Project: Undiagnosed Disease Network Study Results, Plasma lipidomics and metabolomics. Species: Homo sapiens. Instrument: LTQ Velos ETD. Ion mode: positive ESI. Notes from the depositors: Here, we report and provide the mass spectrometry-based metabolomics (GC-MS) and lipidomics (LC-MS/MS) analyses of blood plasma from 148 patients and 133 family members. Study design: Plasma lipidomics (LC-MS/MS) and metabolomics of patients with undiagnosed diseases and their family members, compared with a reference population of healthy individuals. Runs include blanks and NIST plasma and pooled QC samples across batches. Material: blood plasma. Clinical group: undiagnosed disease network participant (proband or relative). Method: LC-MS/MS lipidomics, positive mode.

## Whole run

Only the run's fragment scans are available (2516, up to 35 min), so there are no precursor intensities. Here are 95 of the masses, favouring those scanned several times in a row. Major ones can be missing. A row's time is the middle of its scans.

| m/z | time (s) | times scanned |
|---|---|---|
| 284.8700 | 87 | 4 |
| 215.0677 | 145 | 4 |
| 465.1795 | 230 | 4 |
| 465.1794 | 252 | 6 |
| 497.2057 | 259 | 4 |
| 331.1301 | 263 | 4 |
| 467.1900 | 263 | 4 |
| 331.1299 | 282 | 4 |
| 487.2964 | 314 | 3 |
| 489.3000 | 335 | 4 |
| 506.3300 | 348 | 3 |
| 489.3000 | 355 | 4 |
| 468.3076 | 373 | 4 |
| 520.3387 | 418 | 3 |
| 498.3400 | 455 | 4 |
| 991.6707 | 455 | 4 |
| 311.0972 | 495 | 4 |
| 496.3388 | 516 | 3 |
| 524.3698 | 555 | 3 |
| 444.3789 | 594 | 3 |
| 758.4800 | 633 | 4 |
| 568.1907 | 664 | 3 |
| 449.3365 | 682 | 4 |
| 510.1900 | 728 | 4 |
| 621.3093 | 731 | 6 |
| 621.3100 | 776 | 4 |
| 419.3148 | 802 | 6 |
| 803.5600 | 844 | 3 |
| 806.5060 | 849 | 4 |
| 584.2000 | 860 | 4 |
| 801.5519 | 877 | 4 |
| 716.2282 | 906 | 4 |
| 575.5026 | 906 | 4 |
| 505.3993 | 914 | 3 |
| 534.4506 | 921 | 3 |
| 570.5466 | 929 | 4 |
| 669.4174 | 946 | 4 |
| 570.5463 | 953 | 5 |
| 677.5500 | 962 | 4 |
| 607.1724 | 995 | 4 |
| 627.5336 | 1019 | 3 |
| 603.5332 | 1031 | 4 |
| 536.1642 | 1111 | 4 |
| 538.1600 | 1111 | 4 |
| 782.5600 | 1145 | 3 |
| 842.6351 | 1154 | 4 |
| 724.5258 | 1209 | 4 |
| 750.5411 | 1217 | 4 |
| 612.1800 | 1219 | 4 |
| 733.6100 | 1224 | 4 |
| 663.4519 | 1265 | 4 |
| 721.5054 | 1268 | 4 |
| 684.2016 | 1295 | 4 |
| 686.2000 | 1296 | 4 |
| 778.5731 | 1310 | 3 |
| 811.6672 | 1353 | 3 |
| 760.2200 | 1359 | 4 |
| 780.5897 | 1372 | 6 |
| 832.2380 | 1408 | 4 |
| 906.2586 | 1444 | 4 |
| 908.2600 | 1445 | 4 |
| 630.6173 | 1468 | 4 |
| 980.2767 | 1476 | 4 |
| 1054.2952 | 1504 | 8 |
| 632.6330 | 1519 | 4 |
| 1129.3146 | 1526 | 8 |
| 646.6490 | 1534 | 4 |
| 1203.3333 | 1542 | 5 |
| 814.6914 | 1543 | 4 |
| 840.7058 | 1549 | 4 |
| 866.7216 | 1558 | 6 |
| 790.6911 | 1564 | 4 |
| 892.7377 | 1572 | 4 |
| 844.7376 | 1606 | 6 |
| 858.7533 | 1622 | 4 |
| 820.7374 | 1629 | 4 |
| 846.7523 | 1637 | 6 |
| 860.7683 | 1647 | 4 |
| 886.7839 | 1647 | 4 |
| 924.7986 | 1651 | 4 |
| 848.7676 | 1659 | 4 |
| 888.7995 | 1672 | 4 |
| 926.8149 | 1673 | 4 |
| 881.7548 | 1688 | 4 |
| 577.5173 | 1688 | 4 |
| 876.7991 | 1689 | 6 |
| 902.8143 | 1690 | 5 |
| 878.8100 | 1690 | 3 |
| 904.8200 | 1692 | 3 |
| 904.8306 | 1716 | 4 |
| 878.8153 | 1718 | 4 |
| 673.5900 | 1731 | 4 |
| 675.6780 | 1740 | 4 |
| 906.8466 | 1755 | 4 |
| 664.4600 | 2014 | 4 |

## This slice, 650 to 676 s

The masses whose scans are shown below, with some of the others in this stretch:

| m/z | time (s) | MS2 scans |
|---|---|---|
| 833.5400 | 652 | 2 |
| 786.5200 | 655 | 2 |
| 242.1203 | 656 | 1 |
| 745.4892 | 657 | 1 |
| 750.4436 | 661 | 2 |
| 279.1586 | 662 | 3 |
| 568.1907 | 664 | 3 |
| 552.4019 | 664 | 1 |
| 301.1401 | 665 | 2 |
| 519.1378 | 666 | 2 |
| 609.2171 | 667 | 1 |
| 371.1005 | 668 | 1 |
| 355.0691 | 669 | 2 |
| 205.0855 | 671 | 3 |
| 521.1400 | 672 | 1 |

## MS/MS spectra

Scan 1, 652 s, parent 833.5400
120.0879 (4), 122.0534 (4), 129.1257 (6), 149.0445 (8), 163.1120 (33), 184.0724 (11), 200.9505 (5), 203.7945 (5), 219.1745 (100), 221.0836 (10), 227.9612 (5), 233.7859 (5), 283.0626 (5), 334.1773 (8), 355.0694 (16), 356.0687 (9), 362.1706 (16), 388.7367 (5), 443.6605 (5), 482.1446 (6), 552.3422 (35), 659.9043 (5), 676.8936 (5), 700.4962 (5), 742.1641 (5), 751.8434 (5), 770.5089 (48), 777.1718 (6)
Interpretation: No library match. No confident formula. By mass alone: 163.1120 C11H15O+, 149.0445 C5H9O5+.

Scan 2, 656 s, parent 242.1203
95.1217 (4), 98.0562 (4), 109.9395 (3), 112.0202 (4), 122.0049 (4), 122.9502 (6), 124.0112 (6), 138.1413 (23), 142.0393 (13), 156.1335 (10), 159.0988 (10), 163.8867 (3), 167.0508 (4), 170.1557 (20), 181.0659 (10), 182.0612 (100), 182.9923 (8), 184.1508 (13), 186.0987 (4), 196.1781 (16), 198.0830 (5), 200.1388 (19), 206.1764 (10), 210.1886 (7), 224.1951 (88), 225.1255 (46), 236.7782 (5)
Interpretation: Best ion formula, uncertain: C12H20NO2S+. A better scan would help confirm this. Some main peaks are unassigned, so the spectrum may be mixed.

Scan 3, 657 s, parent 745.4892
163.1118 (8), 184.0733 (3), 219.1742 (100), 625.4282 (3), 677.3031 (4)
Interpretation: Tentatively CC(C)(C)c1cc(O)ccc1Cn1c(=O)n(Cc2cc(C(C)(C)C)c(O)c(C(C)(C)C)c2)c(=O)n(Cc2cc(C(C)(C)C)c(O)c(C(C)(C)C)c2)c1=O or a related isomer (C44H61N3O6, [M+NH4]+). Another ion of the same compound would help confirm this. Confidence 0.51.

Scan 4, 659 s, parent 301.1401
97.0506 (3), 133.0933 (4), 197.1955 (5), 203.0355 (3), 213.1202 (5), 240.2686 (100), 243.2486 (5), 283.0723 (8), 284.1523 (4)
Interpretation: Best ion formula, uncertain: C16H22NaO4+. A better scan would help confirm this.

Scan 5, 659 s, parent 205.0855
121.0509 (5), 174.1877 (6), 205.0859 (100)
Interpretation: Best ion formula, uncertain: C12H13O3+. A better scan would help confirm this.

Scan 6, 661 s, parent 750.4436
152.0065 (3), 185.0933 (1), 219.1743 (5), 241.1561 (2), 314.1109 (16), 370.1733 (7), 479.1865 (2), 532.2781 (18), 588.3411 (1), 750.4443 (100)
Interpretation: Comes out with scan 3, and the two masses fit one molecule, C44H61N3O6, as [M+NH4]+ there and [M+Na]+ here. That would make the ion C44H61N3NaO6+.
Ranked candidates for C44H61N3O6 [M+Na]+: CC(C)(C)c1cc(Cn2c(=O)n(Cc3cc(C(C)(C)C)c(O)c(C(C)(C)C)c3)c(=O)n(Cc3cc(C(C)(C)C)c(O)c(C(C)(C)C)c3)c2=O)ccc1O 0.24 | CCCCc1cc(O)ccc1Cn1c(=O)n(Cc2cc(CCCC)c(O)c(CCCC)c2)c(=O)n(Cc2cc(CCCC)c(O)c(CCCC)c2)c1=O 0.03 | other 0.73

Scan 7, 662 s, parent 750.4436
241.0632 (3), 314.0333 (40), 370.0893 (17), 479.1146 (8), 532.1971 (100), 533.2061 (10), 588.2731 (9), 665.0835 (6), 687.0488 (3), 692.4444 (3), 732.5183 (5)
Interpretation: Appears at about the same time as scan 3, and the two masses fit one molecule, C44H61N3O6, as [M+NH4]+ there and [M+Na]+ here. The ion is then C44H61N3NaO6+.

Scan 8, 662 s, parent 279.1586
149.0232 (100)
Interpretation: Tentatively Dibutyl phthalate, CCCCOC(=O)c1ccccc1C(=O)OCCCC or a related isomer (C16H22O4, [M+H]+). Confidence 0.52. Class: Benzene and substituted derivatives.

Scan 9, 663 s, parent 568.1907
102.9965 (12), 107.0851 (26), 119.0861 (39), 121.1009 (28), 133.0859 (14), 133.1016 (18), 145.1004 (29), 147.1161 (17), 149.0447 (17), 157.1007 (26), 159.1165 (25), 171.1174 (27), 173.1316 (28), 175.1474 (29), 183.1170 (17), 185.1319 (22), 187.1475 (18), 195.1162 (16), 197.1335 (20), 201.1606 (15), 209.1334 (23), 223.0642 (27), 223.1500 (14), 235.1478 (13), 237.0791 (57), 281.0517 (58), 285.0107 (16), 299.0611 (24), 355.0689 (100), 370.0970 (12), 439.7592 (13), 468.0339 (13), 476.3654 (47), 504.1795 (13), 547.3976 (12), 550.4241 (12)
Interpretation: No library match. No confident formula. By mass alone: 171.1174 C13H15+, 157.1007 C12H13+, 121.1009 C9H13+, 119.0861 C9H11+, 107.0851 C8H11+.

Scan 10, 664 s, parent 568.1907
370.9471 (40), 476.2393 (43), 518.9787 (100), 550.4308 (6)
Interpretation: Likely siloxane background ion. A better scan would help confirm this. Confidence 0.93.

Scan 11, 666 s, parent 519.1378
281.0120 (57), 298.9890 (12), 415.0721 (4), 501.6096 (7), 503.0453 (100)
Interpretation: Likely siloxane background ion. A better scan would help confirm this. Confidence 0.93.

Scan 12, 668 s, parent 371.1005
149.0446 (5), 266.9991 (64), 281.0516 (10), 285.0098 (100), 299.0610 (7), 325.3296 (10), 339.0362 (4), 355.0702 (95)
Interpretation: Likely siloxane background ion. A better scan would help confirm this. Confidence 0.93.

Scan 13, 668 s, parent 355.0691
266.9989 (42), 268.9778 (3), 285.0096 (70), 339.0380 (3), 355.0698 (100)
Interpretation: Likely siloxane background ion. Confidence 0.95.

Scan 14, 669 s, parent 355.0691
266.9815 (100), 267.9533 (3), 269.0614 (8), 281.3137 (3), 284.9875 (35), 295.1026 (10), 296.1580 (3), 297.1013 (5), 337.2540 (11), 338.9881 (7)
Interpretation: Likely siloxane background ion. A better scan would help confirm this. Confidence 0.93.

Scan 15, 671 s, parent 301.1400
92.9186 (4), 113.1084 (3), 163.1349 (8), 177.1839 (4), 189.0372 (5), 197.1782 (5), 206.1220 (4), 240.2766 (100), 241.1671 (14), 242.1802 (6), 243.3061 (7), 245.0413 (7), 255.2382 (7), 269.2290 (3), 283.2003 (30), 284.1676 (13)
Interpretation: The ion is C16H22NaO4+. Another ion of the same compound would help confirm this.

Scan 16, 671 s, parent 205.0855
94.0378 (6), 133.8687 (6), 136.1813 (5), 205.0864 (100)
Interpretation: Best ion formula, uncertain: C12H13O3+. A better scan would help confirm this.

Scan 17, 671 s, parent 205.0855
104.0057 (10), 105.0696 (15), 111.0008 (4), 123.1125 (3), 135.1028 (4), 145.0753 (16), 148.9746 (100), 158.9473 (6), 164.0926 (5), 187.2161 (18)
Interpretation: Best ion formula, uncertain: C12H13O3+. A better scan would help confirm this. Some main peaks are unassigned, so the spectrum may be mixed.

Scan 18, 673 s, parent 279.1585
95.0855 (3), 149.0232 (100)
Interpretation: Tentatively Dibutyl phthalate, CCCCOC(=O)c1ccccc1C(=O)OCCCC or a related isomer (C16H22O4, [M+H]+). Confidence 0.52.

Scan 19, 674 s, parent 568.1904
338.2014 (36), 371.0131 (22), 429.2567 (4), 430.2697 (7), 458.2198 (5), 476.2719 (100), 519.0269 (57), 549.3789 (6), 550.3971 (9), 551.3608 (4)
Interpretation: Likely siloxane background ion. A better scan would help confirm this. Confidence 0.93.

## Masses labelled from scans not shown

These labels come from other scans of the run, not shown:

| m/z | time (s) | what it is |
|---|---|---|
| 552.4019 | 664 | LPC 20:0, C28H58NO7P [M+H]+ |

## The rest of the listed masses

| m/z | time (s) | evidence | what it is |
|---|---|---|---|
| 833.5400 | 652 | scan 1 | unknown |
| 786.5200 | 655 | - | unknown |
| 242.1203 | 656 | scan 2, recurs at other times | tentatively C12H20NO2S+ (the spectrum may be mixed) (perhaps background, or a peak's tail) |
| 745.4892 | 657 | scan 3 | tentatively CC(C)(C)c1cc(O)ccc1Cn1c(=O)n(Cc2cc(C(C)(C)C)c(O)c(C(C)(C)C)c2)c(=O)n(Cc2cc(C(C)(C)C)c(O)c(C(C)(C)C)c2)c1=O or an isomer, C44H61N3O6 [M+NH4]+, usually a lab contaminant |
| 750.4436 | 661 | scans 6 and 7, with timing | probably [M+Na]+ of the molecule that gives 745.4892 (C44H61N3O6), usually a lab contaminant |
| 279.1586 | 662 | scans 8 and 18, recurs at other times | tentatively Dibutyl phthalate or an isomer, C16H22O4 [M+H]+, usually a lab contaminant (perhaps background, or a peak's tail) |
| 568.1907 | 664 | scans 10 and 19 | probably a siloxane background ion |
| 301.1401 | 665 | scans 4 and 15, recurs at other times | tentatively C16H22NaO4+ (perhaps background, or a peak's tail) |
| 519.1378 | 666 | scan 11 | probably a siloxane background ion |
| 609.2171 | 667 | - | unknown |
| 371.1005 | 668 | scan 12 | probably a siloxane background ion |
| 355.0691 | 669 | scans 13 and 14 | probably a siloxane background ion |
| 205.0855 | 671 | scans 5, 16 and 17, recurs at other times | tentatively C12H13O3+ (perhaps background, or a peak's tail) |
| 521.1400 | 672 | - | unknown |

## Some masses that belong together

- At 657 s, 2 masses probably come from one molecule, tentatively CC(C)(C)c1cc(O)ccc1Cn1c(=O)n(Cc2cc(C(C)(C)C)c(O)c(C(C)(C)C)c2)c(=O)n(Cc2cc(C(C)(C)C)c(O)c(C(C)(C)C)c2)c1=O or an isomer (C44H61N3O6), usually a lab contaminant: 745.4892 [M+NH4]+ and 750.4436 [M+Na]+.